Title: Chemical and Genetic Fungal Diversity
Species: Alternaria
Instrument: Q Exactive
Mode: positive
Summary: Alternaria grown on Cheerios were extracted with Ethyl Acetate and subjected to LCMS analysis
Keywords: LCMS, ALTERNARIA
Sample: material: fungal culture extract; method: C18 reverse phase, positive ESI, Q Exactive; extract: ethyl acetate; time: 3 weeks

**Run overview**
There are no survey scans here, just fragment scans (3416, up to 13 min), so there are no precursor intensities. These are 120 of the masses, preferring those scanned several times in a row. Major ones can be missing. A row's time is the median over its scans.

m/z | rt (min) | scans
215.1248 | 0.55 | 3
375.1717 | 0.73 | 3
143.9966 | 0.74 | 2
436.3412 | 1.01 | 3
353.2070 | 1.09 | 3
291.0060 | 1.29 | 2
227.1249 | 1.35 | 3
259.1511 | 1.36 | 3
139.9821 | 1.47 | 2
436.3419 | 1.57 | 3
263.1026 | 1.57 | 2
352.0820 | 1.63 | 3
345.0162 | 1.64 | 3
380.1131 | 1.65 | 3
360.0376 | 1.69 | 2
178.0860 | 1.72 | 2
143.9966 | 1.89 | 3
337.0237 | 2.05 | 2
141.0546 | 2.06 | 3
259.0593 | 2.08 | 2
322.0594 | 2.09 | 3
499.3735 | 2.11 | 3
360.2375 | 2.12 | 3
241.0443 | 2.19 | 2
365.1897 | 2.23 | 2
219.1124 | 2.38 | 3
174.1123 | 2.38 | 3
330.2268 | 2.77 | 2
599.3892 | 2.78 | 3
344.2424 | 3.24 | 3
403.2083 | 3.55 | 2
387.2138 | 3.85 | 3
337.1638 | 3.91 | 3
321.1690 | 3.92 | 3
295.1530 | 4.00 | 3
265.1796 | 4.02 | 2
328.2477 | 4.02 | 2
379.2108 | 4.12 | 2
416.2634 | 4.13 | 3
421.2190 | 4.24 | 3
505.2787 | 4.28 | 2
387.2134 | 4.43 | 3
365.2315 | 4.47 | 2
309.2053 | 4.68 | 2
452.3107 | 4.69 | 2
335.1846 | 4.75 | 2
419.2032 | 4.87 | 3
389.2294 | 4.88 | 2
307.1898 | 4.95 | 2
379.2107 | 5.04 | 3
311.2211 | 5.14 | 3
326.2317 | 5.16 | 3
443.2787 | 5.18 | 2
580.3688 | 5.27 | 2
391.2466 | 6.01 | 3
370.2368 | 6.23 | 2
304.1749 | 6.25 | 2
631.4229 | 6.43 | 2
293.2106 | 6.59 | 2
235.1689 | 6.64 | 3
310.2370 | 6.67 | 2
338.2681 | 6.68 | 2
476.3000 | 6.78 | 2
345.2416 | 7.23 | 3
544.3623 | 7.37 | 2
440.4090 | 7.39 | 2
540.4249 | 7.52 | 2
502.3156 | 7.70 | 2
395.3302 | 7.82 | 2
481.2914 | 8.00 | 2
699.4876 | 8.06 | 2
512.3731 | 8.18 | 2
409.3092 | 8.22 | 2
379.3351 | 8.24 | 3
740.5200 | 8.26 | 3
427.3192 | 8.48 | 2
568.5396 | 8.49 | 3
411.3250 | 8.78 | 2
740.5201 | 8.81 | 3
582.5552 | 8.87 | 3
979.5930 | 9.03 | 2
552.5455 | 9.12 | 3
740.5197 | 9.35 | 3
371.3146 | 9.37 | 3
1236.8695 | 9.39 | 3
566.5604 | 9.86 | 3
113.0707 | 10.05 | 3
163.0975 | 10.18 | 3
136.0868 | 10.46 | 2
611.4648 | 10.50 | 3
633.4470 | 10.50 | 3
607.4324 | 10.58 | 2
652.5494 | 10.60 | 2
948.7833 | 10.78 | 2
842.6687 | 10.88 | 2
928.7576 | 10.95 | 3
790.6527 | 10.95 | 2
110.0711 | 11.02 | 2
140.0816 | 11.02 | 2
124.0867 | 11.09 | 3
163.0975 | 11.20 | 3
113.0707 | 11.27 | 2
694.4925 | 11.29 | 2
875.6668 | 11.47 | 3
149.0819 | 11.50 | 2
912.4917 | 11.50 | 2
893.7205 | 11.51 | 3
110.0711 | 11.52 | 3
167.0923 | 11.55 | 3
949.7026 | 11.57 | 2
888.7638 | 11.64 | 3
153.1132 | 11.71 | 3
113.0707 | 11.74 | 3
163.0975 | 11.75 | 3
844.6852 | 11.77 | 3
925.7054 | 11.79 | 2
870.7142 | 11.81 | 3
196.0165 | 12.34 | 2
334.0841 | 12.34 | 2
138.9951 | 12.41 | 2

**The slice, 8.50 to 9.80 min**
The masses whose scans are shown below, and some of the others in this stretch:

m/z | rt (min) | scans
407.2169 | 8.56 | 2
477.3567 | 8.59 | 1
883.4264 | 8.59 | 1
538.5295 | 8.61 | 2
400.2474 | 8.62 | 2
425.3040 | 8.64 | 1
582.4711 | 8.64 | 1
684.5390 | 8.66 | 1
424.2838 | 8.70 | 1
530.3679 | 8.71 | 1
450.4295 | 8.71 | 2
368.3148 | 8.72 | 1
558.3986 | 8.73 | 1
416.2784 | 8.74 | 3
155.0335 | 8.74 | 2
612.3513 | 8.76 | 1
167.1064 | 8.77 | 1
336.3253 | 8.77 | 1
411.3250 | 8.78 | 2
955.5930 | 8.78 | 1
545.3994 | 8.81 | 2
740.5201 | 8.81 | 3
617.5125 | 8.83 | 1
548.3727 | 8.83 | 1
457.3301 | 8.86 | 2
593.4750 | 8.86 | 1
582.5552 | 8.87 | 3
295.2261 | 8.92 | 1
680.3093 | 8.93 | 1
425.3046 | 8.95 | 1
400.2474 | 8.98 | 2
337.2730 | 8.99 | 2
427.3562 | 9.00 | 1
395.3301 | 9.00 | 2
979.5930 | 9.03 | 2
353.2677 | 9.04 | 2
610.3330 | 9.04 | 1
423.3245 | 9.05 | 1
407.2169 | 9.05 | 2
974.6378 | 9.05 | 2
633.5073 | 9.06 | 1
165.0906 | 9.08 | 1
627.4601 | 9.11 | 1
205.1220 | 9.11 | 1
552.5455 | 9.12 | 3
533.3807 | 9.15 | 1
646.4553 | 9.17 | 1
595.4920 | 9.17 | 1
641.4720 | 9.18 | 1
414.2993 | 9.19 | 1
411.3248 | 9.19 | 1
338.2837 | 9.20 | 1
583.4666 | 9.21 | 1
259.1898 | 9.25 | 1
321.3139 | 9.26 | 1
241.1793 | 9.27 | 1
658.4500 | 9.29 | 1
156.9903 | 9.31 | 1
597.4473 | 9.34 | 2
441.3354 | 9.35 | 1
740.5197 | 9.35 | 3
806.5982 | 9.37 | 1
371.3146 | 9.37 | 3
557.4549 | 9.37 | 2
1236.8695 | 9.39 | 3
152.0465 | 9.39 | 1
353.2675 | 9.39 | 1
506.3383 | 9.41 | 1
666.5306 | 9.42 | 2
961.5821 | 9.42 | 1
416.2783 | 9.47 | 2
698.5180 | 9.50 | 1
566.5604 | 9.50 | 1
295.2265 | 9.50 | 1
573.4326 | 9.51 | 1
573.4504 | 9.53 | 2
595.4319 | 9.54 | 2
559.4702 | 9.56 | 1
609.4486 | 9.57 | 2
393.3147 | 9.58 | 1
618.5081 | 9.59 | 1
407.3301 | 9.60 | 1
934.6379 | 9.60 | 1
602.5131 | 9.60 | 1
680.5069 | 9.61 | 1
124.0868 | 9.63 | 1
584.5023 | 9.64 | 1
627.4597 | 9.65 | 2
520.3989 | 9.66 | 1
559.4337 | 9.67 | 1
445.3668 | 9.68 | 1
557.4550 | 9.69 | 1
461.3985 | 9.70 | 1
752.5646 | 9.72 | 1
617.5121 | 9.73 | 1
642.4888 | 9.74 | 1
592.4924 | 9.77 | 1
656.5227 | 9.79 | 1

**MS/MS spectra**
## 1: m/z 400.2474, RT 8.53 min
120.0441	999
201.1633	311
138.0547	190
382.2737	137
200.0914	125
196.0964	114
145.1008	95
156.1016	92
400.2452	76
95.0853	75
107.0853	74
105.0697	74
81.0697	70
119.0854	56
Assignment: Ion C24H34NO4+, likely [M+H]+ of C24H33NO4; structure open. (p = 0.80).
Peaks: 400.2452 precursor | 201.1633 C15H21+ | 200.0914 C9H14NO4+ | 196.0964 C10H14NO3+ | 156.1016 C8H14NO2+ | 145.1008 C11H13+ | 138.0547 C7H8NO2+ | 120.0441 C7H6NO+ | 119.0854 C9H11+ | 107.0853 C8H11+ | 105.0697 C8H9+ | 95.0853 C7H11+ | 81.0697 C6H9+

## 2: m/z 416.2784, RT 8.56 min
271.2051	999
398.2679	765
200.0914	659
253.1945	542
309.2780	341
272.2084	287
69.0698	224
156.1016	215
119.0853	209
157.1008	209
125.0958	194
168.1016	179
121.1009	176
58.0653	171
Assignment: Composition C25H38NO4+; not identified further. (p = 1.00).
Peaks: 398.2679 C25H36NO3+ (H2O lost) | 271.2051 C19H27O+ | 253.1945 C19H25+ | 200.0914 C9H14NO4+ | 168.1016 C9H14NO2+ | 157.1008 C12H13+ | 156.1016 C8H14NO2+ | 125.0958 C8H13O+ | 119.0853 C9H11+ | 69.0698 C5H9+ | 58.0653 C3H8N+

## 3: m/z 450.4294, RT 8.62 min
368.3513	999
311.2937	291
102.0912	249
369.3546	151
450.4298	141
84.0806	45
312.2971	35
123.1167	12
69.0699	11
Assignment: Composition C29H56NO2+; not identified further. (p = 0.97).
Peaks: 450.4298 precursor | 368.3513 C23H46NO2+ (C6H10 lost) | 311.2937 C20H39O2+ | 102.0912 C5H12NO+ | 84.0806 C5H10N+

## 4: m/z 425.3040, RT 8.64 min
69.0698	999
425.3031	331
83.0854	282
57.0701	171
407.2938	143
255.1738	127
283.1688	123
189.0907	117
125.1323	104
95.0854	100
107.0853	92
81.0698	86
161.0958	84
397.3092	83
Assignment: Composition C28H41O3+; not identified further. (p = 0.99).
Peaks: 425.3031 precursor | 407.2938 C28H39O2+ (H2O lost) | 397.3092 C27H41O2+ (CO lost) | 283.1688 C19H23O2+ | 255.1738 C18H23O+ | 189.0907 C12H13O2+ | 161.0958 C11H13O+ | 125.1323 C9H17+ | 107.0853 C8H11+ | 95.0854 C7H11+ | 83.0854 C6H11+ | 81.0698 C6H9+ | 69.0698 C5H9+ | 57.0701 C4H9+

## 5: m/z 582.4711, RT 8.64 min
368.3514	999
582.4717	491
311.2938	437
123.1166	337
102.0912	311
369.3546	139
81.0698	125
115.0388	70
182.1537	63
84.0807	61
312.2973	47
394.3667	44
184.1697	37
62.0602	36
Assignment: Composition C34H64NO6+; not identified further. (p = 0.93).
Peaks: 582.4717 precursor | 394.3667 C25H48NO2+ | 368.3514 C23H46NO2+ | 311.2938 C20H39O2+ | 182.1537 C11H20NO+ | 123.1166 C9H15+ | 115.0388 C5H7O3+ | 102.0912 C5H12NO+ | 84.0807 C5H10N+ | 81.0698 C6H9+

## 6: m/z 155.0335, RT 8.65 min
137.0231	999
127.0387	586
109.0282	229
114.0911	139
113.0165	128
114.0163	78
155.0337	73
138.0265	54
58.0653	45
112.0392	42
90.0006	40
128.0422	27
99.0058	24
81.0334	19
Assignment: Ion C7H7O4+, likely [M+H]+ of C7H6O4; structure open. (p = 0.99).
Peaks: 155.0337 precursor | 137.0231 C7H5O3+ (H2O lost) | 127.0387 C6H7O3+ (CO lost) | 109.0282 C6H5O2+ (CH2O2 lost)
Possible structures for C7H6O4 [M+H]+ (probability): Xylaric acid, O=C(O)Cc1coccc1=O (8%) | 2,3-Dihydroxybenzoic acid, O=C(O)c1cccc(O)c1O (5%) | 3,7-Dihydroxytropolone, O=c1c(O)cccc(O)c1O (3%) | not listed (84%)

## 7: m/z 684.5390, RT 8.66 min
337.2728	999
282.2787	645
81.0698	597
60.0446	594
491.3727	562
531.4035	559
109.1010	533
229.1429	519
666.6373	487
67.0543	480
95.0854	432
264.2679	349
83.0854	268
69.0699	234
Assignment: Level 3: HexCer 18:1;O2/15:1 | C39H73NO8 | [M+H]+.
Peaks: 337.2728 C21H37O3+ | 282.2787 C18H36NO+ | 264.2679 C18H34N+ | 229.1429 C12H21O4+ | 109.1010 C8H13+ | 95.0854 C7H11+ | 83.0854 C6H11+ | 81.0698 C6H9+ | 69.0699 C5H9+ | 67.0543 C5H7+ | 60.0446 C2H6NO+

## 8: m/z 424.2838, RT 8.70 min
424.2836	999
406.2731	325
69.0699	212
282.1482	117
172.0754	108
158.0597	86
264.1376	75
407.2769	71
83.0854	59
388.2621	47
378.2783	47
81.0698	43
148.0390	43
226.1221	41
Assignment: Ion C27H38NO3+, likely [M+H]+ of C27H37NO3; structure open. (p = 0.80).
Peaks: 424.2836 precursor | 406.2731 C27H36NO2+ (H2O lost) | 388.2621 C27H34NO+ (2 H2O lost) | 378.2783 C26H36NO+ (CH2O2 lost) | 282.1482 C18H20NO2+ | 264.1376 C18H18NO+ | 226.1221 C15H16NO+ | 172.0754 C11H10NO+ | 158.0597 C10H8NO+ | 148.0390 C8H6NO2+ | 83.0854 C6H11+ | 81.0698 C6H9+ | 69.0699 C5H9+

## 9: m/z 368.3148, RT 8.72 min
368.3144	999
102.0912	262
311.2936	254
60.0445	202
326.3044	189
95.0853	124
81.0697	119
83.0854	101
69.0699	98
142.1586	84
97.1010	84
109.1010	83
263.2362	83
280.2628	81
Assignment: Composition C22H42NO3+; not identified further. (p = 0.98).
Peaks: 368.3144 precursor | 326.3044 C20H40NO2+ (C2H2O lost) | 311.2936 C20H39O2+ (C2H3NO lost) | 280.2628 C18H34NO+ (C4H8O2 lost) | 263.2362 C18H31O+ | 142.1586 C9H20N+ | 109.1010 C8H13+ | 102.0912 C5H12NO+ | 97.1010 C7H13+ | 95.0853 C7H11+ | 83.0854 C6H11+ | 81.0697 C6H9+ | 69.0699 C5H9+ | 60.0445 C2H6NO+

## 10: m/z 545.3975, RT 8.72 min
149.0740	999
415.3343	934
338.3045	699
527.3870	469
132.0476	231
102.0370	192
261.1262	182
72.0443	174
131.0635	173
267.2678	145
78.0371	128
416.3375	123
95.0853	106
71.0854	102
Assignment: Ion C29H57N2O5S+, likely [M+H]+ of C29H56N2O5S; structure open. (p = 0.96).
Peaks: 527.3870 C29H55N2O4S+ (H2O lost) | 415.3343 C23H47N2O2S+ | 338.3045 C21H40NO2+ | 267.2678 C18H35O+ | 149.0740 C5H13N2OS+ | 132.0476 C5H10NOS+ | 131.0635 C5H11N2S+ | 102.0370 C4H8NS+ | 95.0853 C7H11+ | 78.0371 C2H8NS+ | 72.0443 C3H6NO+ | 71.0854 C5H11+
Possible structures for C29H56N2O5S [M+H]+ (probability): CCCCCCCCCCCCCCCCCC(=O)SCCNC(=O)CCNC(=O)C(O)C(C)(C)CO (in silico) (21%) | not listed (79%)

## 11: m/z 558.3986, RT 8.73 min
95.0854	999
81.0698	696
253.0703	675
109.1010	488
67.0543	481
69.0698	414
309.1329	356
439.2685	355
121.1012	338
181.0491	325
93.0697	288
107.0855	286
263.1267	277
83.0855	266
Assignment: Ion C30H56NO8+, likely [M+NH4]+ of C30H52O8; structure open. (p = 0.91). Likely class: Carboxylic acids and derivatives.
Peaks: 263.1267 C15H19O4+ | 253.0703 C12H13O6+ | 181.0491 C9H9O4+ | 109.1010 C8H13+ | 107.0855 C8H11+ | 95.0854 C7H11+ | 93.0697 C7H9+ | 83.0855 C6H11+ | 81.0698 C6H9+ | 69.0698 C5H9+ | 67.0543 C5H7+

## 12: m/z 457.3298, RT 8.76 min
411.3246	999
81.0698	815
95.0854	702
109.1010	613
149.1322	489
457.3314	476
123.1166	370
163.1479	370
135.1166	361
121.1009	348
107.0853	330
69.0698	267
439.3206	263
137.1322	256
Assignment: Composition C29H45O4+; not identified further. (p = 1.00).
Peaks: 457.3314 precursor | 439.3206 C29H43O3+ (H2O lost) | 411.3246 C28H43O2+ (CH2O2 lost) | 163.1479 C12H19+ | 149.1322 C11H17+ | 137.1322 C10H17+ | 135.1166 C10H15+ | 123.1166 C9H15+ | 109.1010 C8H13+ | 107.0853 C8H11+ | 95.0854 C7H11+ | 81.0698 C6H9+ | 69.0698 C5H9+

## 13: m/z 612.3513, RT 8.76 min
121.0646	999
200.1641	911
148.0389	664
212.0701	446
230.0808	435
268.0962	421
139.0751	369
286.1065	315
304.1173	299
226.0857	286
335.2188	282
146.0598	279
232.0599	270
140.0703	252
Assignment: By mass alone: 140.0703 C7H10NO2+, 121.0646 C8H9O+. No formula scored well. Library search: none.

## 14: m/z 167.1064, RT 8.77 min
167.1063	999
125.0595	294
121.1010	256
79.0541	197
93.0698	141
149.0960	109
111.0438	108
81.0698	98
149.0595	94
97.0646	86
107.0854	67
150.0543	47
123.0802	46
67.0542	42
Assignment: Composition C10H15O2+; not identified further. (p = 1.00).
Peaks: 167.1063 precursor | 149.0960 C10H13O+ (H2O lost) | 125.0595 C7H9O2+ (C3H6 lost) | 123.0802 C8H11O+ (C2H4O lost) | 111.0438 C6H7O2+ (C4H8 lost) | 107.0854 C8H11+ (C2H4O2 lost) | 97.0646 C6H9O+ (C4H6O lost) | 93.0698 C7H9+ (C3H6O2 lost) | 81.0698 C6H9+ (C4H6O2 lost) | 79.0541 C6H7+ (C4H8O2 lost) | 67.0542 C5H7+

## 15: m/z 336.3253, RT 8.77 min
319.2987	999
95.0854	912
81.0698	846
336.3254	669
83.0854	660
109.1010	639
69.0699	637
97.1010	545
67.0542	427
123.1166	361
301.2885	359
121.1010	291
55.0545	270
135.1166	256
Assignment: Ion C22H42NO+, likely [M+H]+ of C22H41NO; structure open. (p = 0.93).
Peaks: 336.3254 precursor | 319.2987 C22H39O+ (NH3 lost) | 301.2885 C22H37+ (H2O + NH3 lost) | 135.1166 C10H15+ | 123.1166 C9H15+ | 109.1010 C8H13+ | 97.1010 C7H13+ | 95.0854 C7H11+ | 83.0854 C6H11+ | 81.0698 C6H9+ | 69.0699 C5H9+ | 67.0542 C5H7+ | 55.0545 C4H7+

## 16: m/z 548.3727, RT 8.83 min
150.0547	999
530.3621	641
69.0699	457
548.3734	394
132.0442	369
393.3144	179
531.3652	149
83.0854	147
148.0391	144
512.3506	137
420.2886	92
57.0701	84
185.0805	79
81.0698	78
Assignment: Best ion formula, uncertain: C35H50NO4+. (p = 0.81).
Peaks: 548.3734 precursor | 530.3621 C35H48NO3+ (H2O lost) | 512.3506 C35H46NO2+ (2 H2O lost) | 420.2886 C28H38NO2+ | 393.3144 C28H41O+ | 185.0805 C9H13O4+ | 150.0547 C8H8NO2+ | 148.0391 C8H6NO2+ | 132.0442 C8H6NO+ | 83.0854 C6H11+ | 81.0698 C6H9+ | 69.0699 C5H9+ | 57.0701 C4H9+

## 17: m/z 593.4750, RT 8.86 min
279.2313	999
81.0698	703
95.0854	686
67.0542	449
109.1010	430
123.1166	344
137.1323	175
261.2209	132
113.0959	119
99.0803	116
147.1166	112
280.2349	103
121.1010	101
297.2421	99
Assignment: Composition C36H65O6+; not identified further. (p = 0.99).
Peaks: 297.2421 C18H33O3+ | 279.2313 C18H31O2+ | 261.2209 C18H29O+ | 147.1166 C11H15+ | 137.1323 C10H17+ | 123.1166 C9H15+ | 113.0959 C7H13O+ | 109.1010 C8H13+ | 99.0803 C6H11O+ | 95.0854 C7H11+ | 81.0698 C6H9+ | 67.0542 C5H7+

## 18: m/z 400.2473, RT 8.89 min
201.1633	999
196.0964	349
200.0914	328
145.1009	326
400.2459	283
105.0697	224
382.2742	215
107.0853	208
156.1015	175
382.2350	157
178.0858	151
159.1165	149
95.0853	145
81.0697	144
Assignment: Ion C24H34NO4+, likely [M+H]+ of C24H33NO4; structure open. (p = 0.98).
Peaks: 400.2459 precursor | 201.1633 C15H21+ | 200.0914 C9H14NO4+ | 196.0964 C10H14NO3+ | 178.0858 C10H12NO2+ | 159.1165 C12H15+ | 156.1015 C8H14NO2+ | 145.1009 C11H13+ | 107.0853 C8H11+ | 105.0697 C8H9+ | 95.0853 C7H11+ | 81.0697 C6H9+
Possible structures for C24H33NO4 [M+H]+ (probability): CC=CC=CC1C=CC2CC(C)CCC2C1(C)C(=O)C1C(=O)NC(C(C)O)C1=O (17%) | CC=CC=CC1C=CC2CC(C)CCC2C1(C)C(=O)C1=C(O)C(CO)N(C)C1=O (in silico) (7%) | not listed (76%)

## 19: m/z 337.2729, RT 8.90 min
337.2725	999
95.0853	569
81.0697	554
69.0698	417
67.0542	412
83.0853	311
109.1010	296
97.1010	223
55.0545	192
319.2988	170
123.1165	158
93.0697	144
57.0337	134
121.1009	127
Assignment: Composition C21H37O3+; not identified further. (p = 1.00).
Peaks: 337.2725 precursor | 123.1165 C9H15+ | 109.1010 C8H13+ | 97.1010 C7H13+ | 95.0853 C7H11+ | 93.0697 C7H9+ | 83.0853 C6H11+ | 81.0697 C6H9+ | 69.0698 C5H9+ | 67.0542 C5H7+ | 57.0337 C3H5O+ | 55.0545 C4H7+

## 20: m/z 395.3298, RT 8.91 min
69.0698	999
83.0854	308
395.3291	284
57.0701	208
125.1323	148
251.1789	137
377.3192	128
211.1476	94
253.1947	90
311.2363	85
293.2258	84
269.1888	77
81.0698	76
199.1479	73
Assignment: Composition C28H43O+; not identified further. (p = 1.00). Likely class: Steroids and steroid derivatives.
Peaks: 395.3291 precursor | 377.3192 C28H41+ (H2O lost) | 311.2363 C22H31O+ (C6H12 lost) | 293.2258 C22H29+ | 269.1888 C19H25O+ | 253.1947 C19H25+ | 251.1789 C19H23+ | 211.1476 C16H19+ | 199.1479 C15H19+ | 125.1323 C9H17+ | 83.0854 C6H11+ | 81.0698 C6H9+ | 69.0698 C5H9+ | 57.0701 C4H9+

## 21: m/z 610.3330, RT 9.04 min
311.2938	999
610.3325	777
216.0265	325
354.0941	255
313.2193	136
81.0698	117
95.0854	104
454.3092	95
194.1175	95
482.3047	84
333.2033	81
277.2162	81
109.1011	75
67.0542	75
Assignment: By mass alone: 109.1011 C8H13+, 95.0854 C7H11+, 81.0698 C6H9+, 67.0542 C5H7+. No formula scored well. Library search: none.

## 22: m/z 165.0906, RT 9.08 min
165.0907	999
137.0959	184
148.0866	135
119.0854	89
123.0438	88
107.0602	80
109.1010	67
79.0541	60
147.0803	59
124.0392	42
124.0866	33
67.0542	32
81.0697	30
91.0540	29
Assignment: Composition C10H13O2+; not identified further. (p = 1.00).
Peaks: 165.0907 precursor | 147.0803 C10H11O+ (H2O lost) | 137.0959 C9H13O+ (CO lost) | 123.0438 C7H7O2+ (C3H6 lost) | 119.0854 C9H11+ (CH2O2 lost) | 109.1010 C8H13+ (C2O2 lost) | 91.0540 C7H7+ (C3H6O2 lost) | 81.0697 C6H9+ (C4H4O2 lost) | 79.0541 C6H7+ (C4H6O2 lost) | 67.0542 C5H7+ (C5H6O2 lost)

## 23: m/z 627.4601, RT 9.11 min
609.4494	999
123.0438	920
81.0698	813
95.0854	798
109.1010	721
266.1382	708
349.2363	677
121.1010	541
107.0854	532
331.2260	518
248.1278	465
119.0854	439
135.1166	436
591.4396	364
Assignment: Best ion formula, uncertain: C39H63O6+. (p = 0.79).
Peaks: 609.4494 C39H61O5+ (H2O lost) | 591.4396 C39H59O4+ (2 H2O lost) | 349.2363 C21H33O4+ | 331.2260 C21H31O3+ | 135.1166 C10H15+ | 123.0438 C7H7O2+ | 119.0854 C9H11+ | 109.1010 C8H13+ | 107.0854 C8H11+ | 95.0854 C7H11+ | 81.0698 C6H9+

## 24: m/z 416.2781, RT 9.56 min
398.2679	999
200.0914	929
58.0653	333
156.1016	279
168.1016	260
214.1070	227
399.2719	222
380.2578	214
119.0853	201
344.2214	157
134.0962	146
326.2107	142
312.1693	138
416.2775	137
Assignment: Level 3: related to the [M+H]+ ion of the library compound, CCC(C)c1c(O)c(C(=O)C2C3C(C)CC(C)CC3C=CC2C2(C)OC2C)c(O)n1C, with -CH2 (-14.0157 Da). Formula C25H37NO4, [M+H]+. The scaffold is a hypothesis.
Peaks: 416.2775 precursor | 398.2679 C25H36NO3+ (H2O lost) | 380.2578 C25H34NO2+ (2 H2O lost) | 344.2214 C21H30NO3+ (C4H8O lost) | 326.2107 C21H28NO2+ (C4H10O2 lost) | 214.1070 C10H16NO4+ | 200.0914 C9H14NO4+ | 168.1016 C9H14NO2+ | 156.1016 C8H14NO2+ | 119.0853 C9H11+

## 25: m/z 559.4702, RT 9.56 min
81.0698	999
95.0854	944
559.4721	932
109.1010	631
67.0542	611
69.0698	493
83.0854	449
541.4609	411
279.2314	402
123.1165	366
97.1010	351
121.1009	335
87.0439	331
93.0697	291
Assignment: Best ion formula, uncertain: C36H63O4+. (p = 0.82).
Peaks: 559.4721 precursor | 541.4609 C36H61O3+ (H2O lost) | 279.2314 C18H31O2+ | 123.1165 C9H15+ | 109.1010 C8H13+ | 97.1010 C7H13+ | 95.0854 C7H11+ | 93.0697 C7H9+ | 87.0439 C4H7O2+ | 83.0854 C6H11+ | 81.0698 C6H9+ | 69.0698 C5H9+ | 67.0542 C5H7+

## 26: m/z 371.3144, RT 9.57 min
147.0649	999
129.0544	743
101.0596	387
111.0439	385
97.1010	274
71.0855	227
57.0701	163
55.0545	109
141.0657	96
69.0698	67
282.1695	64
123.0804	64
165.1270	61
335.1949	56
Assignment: Tentative: Di(2-ethylhexyl) adipate (C22H42O4, [M+H]+), C(=O)(CCCCC(=O)OCC(CC)CCCC)OCC(CC)CCCC, or a close isomer.
Peaks: 147.0649 C6H11O4+ | 129.0544 C6H9O3+ | 111.0439 C6H7O2+ | 101.0596 C5H9O2+ | 71.0855 C5H11+ | 69.0698 C5H9+ | 57.0701 C4H9+ | 55.0545 C4H7+

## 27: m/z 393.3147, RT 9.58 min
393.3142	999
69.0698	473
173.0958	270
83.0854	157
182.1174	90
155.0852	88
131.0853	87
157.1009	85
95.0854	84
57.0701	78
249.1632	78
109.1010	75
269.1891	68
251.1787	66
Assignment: Composition C28H41O+; not identified further. (p = 1.00).
Peaks: 393.3142 precursor | 269.1891 C19H25O+ | 251.1787 C19H23+ | 249.1632 C19H21+ | 173.0958 C12H13O+ | 157.1009 C12H13+ | 155.0852 C12H11+ | 131.0853 C10H11+ | 109.1010 C8H13+ | 95.0854 C7H11+ | 83.0854 C6H11+ | 69.0698 C5H9+ | 57.0701 C4H9+
Possible structures (probability): Ergosta-4,6,8(14),22-tetraen-3-one, CC(C)C(C)C=CC(C)C1CCC2=C3C=CC4=CC(=O)CCC4(C)C3CCC21C as [M+H]+ (7%) | Ananstrep C, CC(C)C(C)C=CC(C)C1CCC2C3=C(CCC21C)C1(C)CCC(O)CC12OC2C3O as [M+H-2H2O]+ (3%) | not listed (90%)

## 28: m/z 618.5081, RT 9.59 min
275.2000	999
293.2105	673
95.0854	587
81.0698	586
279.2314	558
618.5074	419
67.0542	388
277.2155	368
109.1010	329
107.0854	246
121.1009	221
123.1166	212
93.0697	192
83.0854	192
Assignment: Best ion formula, uncertain: C38H68NO5+. Another ion of the same compound would help confirm this. (p = 0.56).
Peaks: 618.5074 precursor | 293.2105 C18H29O3+ | 279.2314 C18H31O2+ | 277.2155 C18H29O2+ | 275.2000 C18H27O2+ | 123.1166 C9H15+ | 109.1010 C8H13+ | 107.0854 C8H11+ | 95.0854 C7H11+ | 93.0697 C7H9+ | 83.0854 C6H11+ | 81.0698 C6H9+ | 67.0542 C5H7+

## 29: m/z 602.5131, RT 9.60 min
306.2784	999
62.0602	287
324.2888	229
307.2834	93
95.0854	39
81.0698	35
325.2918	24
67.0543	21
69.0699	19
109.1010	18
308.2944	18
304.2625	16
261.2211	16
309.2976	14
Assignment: Best ion formula, uncertain: C38H68NO4+. (p = 0.85).
Peaks: 324.2888 C20H38NO2+ | 306.2784 C20H36NO+ | 62.0602 C2H8NO+

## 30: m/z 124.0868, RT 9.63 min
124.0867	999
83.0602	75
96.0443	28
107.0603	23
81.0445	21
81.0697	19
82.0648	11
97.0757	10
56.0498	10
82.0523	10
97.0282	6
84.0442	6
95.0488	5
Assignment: Composition C6H10N3+; not identified further. (p = 1.00).
Peaks: 124.0867 precursor | 107.0603 C6H7N2+ (NH3 lost) | 97.0757 C5H9N2+ (HCN lost) | 83.0602 C4H7N2+ (C2H3N lost) | 82.0648 C5H8N+ (CH2N2 lost) | 81.0445 C4H5N2+ (C2H5N lost) | 56.0498 C3H6N+ (C3H4N2 lost)

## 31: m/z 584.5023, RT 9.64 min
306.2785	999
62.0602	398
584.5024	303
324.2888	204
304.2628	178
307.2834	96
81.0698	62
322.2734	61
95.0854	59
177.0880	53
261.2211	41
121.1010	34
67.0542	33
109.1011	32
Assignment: Ion C38H66NO3+, likely [M+H]+ of C38H65NO3; structure open. (p = 0.71).
Peaks: 584.5024 precursor | 324.2888 C20H38NO2+ | 322.2734 C20H36NO2+ | 306.2785 C20H36NO+ | 304.2628 C20H34NO+ | 261.2211 C18H29O+ | 95.0854 C7H11+ | 81.0698 C6H9+ | 62.0602 C2H8NO+
Possible structures for C38H65NO3 [M+H]+ (probability): CCC=CCC=CCC=CCCCCCCCC(=O)OCCNC(=O)CCCCCCCC=CCC=CCCCCC (in silico) (10%) | CCC=CCC=CCC=CCCCCCCCC(=O)N(CCO)C(=O)CCCCCCCC=CCC=CCCCCC (in silico) (5%) | not listed (85%)

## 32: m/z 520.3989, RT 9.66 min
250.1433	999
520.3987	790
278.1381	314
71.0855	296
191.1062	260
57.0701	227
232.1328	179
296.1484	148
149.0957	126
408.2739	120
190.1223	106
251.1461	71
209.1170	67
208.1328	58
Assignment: Best ion formula, uncertain: C31H54NO5+. (p = 0.53).
Peaks: 520.3987 precursor | 408.2739 C23H38NO5+ | 296.1484 C15H22NO5+ | 278.1381 C15H20NO4+ | 250.1433 C14H20NO3+ | 232.1328 C14H18NO2+ | 209.1170 C12H17O3+ | 208.1328 C12H18NO2+ | 191.1062 C12H15O2+ | 190.1223 C12H16NO+ | 149.0957 C10H13O+ | 71.0855 C5H11+ | 57.0701 C4H9+

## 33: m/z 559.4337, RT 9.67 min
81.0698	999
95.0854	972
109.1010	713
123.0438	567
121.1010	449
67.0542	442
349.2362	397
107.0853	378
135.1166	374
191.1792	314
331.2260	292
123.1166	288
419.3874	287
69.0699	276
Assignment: Composition C35H59O5+; not identified further. (p = 0.99).
Peaks: 419.3874 C28H51O2+ | 349.2362 C21H33O4+ | 331.2260 C21H31O3+ | 191.1792 C14H23+ | 135.1166 C10H15+ | 123.1166 C9H15+ | 123.0438 C7H7O2+ | 109.1010 C8H13+ | 107.0853 C8H11+ | 95.0854 C7H11+ | 81.0698 C6H9+ | 69.0699 C5H9+ | 67.0542 C5H7+

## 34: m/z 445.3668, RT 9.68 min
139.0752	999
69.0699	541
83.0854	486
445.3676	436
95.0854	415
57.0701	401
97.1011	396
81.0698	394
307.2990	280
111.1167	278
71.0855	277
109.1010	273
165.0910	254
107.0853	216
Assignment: Composition C29H49O3+; not identified further. (p = 0.98).
Peaks: 445.3676 precursor | 307.2990 C21H39O+ | 165.0910 C10H13O2+ | 139.0752 C8H11O2+ | 111.1167 C8H15+ | 109.1010 C8H13+ | 107.0853 C8H11+ | 97.1011 C7H13+ | 95.0854 C7H11+ | 83.0854 C6H11+ | 81.0698 C6H9+ | 71.0855 C5H11+ | 69.0699 C5H9+ | 57.0701 C4H9+

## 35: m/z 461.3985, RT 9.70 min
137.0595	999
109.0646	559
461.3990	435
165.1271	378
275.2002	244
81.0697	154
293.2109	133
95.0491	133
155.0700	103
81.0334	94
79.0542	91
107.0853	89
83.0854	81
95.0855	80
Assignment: Best ion formula, uncertain: C30H53O3+. (p = 0.62).
Peaks: 461.3990 precursor | 293.2109 C18H29O3+ | 275.2002 C18H27O2+ | 165.1271 C11H17O+ | 155.0700 C8H11O3+ | 137.0595 C8H9O2+ | 109.0646 C7H9O+ | 107.0853 C8H11+ | 95.0855 C7H11+ | 95.0491 C6H7O+ | 83.0854 C6H11+ | 81.0697 C6H9+ | 81.0334 C5H5O+ | 79.0542 C6H7+

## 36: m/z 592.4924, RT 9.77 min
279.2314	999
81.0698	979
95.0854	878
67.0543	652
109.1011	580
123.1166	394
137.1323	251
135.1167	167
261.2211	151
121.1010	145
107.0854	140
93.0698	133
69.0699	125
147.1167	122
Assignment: Ion C36H66NO5+, likely [M+NH4]+ of C36H62O5; structure open. (p = 0.89).
Peaks: 279.2314 C18H31O2+ | 261.2211 C18H29O+ | 147.1167 C11H15+ | 137.1323 C10H17+ | 135.1167 C10H15+ | 123.1166 C9H15+ | 109.1011 C8H13+ | 107.0854 C8H11+ | 95.0854 C7H11+ | 93.0698 C7H9+ | 81.0698 C6H9+ | 69.0699 C5H9+ | 67.0543 C5H7+

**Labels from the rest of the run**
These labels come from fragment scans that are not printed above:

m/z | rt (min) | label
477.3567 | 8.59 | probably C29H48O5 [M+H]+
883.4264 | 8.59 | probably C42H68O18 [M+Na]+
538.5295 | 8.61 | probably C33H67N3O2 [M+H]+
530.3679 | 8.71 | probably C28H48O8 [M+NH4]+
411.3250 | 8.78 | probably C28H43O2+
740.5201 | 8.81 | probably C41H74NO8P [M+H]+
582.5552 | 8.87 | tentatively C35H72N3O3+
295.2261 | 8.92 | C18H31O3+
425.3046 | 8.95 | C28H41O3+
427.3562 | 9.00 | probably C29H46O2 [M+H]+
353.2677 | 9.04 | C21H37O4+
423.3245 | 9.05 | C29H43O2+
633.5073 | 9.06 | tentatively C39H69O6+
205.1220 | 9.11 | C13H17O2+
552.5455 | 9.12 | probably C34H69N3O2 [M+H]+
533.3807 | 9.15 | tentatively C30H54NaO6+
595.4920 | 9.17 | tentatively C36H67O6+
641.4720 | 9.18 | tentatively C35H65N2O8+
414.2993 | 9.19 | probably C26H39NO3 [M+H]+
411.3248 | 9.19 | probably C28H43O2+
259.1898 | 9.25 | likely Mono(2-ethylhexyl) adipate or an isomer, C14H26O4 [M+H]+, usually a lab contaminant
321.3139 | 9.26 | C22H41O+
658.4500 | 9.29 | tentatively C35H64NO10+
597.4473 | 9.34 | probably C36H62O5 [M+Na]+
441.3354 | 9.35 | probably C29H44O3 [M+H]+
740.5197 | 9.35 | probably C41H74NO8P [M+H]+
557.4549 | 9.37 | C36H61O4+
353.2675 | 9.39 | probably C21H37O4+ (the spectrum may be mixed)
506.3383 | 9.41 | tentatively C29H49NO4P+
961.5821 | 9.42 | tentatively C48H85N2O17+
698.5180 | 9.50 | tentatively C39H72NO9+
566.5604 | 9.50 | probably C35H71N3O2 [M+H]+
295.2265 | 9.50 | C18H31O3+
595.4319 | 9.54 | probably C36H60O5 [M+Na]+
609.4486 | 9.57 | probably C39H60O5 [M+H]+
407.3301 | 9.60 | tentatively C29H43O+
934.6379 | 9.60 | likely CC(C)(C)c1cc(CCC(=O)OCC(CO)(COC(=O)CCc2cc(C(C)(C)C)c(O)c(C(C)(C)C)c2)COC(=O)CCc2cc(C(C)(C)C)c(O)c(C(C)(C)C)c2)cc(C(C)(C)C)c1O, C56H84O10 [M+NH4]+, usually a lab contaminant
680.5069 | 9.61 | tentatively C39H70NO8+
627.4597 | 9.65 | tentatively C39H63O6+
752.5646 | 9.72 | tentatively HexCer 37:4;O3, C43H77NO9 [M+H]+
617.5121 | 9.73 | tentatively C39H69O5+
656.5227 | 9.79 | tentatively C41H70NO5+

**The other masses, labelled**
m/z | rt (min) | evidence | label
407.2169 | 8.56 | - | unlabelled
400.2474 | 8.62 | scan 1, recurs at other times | probably C24H33NO4 [M+H]+ (perhaps background, or a peak's tail)
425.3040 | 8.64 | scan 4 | C28H41O3+
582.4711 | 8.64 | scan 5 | C34H64NO6+
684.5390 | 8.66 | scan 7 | HexCer 18:1;O2/15:1, C39H73NO8 [M+H]+
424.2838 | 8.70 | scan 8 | probably C27H37NO3 [M+H]+
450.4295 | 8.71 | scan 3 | C29H56NO2+
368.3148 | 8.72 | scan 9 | C22H42NO3+
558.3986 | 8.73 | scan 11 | probably C30H52O8 [M+NH4]+
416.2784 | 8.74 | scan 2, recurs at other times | C25H38NO4+ (perhaps background, or a peak's tail)
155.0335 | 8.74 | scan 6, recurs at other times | probably C7H6O4 [M+H]+ (perhaps background, or a peak's tail)
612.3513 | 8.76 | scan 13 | unlabelled
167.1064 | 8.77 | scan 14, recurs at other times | C10H15O2+ (perhaps background, or a peak's tail)
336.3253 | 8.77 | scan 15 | probably C22H41NO [M+H]+
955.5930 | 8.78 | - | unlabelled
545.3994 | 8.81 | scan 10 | probably C29H56N2O5S [M+H]+
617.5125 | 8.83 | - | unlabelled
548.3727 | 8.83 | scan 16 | tentatively C35H50NO4+
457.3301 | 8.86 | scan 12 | C29H45O4+
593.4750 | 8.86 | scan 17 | C36H65O6+
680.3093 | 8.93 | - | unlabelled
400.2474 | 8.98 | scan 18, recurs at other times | probably C24H33NO4 [M+H]+ (perhaps background, or a peak's tail)
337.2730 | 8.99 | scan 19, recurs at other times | C21H37O3+ (perhaps background, or a peak's tail)
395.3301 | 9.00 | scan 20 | C28H43O+
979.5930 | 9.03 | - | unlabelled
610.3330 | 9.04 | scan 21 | unlabelled
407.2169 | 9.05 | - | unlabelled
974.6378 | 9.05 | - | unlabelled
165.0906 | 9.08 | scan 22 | C10H13O2+
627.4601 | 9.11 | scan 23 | tentatively C39H63O6+
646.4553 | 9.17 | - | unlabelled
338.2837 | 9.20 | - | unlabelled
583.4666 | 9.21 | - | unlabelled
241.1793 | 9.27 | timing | probably [M+H-H2O]+ of the molecule that gives 259.1898 (likely Mono(2-ethylhexyl) adipate or an isomer), usually a lab contaminant
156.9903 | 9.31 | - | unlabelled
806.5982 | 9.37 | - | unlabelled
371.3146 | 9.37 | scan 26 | tentatively Di(2-ethylhexyl) adipate or an isomer, C22H42O4 [M+H]+, usually a lab contaminant
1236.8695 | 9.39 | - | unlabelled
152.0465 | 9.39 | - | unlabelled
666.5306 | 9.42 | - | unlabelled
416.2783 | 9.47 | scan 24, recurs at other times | probably C25H37NO4 [M+H]+ (perhaps background, or a peak's tail)
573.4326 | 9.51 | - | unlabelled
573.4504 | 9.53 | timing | probably [M+H]+ of the molecule that gives 595.4319 (C36H60O5)
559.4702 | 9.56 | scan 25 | tentatively C36H63O4+
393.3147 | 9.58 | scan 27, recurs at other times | C28H41O+ (perhaps background, or a peak's tail)
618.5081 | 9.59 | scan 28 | tentatively C38H68NO5+
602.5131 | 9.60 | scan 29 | tentatively C38H68NO4+
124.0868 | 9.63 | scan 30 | C6H10N3+
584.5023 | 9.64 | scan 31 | probably C38H65NO3 [M+H]+
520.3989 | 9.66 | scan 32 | tentatively C31H54NO5+
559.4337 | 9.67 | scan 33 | C35H59O5+
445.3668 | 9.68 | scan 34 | C29H49O3+
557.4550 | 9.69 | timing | probably [M+H-H2O]+ of the molecule that gives 592.4924 (C36H62O5)
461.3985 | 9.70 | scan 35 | tentatively C30H53O3+
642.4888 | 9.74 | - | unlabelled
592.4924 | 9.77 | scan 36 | probably C36H62O5 [M+NH4]+

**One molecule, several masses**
- At 9.25 min, 2 masses probably come from one molecule, likely Mono(2-ethylhexyl) adipate or an isomer (C14H26O4), usually a lab contaminant: 259.1898 [M+H]+ and 241.1793 [M+H-H2O]+.
- At 9.54 min, 2 masses probably come from one molecule, C36H60O5: 595.4319 [M+Na]+ and 573.4504 [M+H]+.
- At 9.77 min, 2 masses probably come from one molecule, C36H62O5: 592.4924 [M+NH4]+ and 557.4550 [M+H-H2O]+.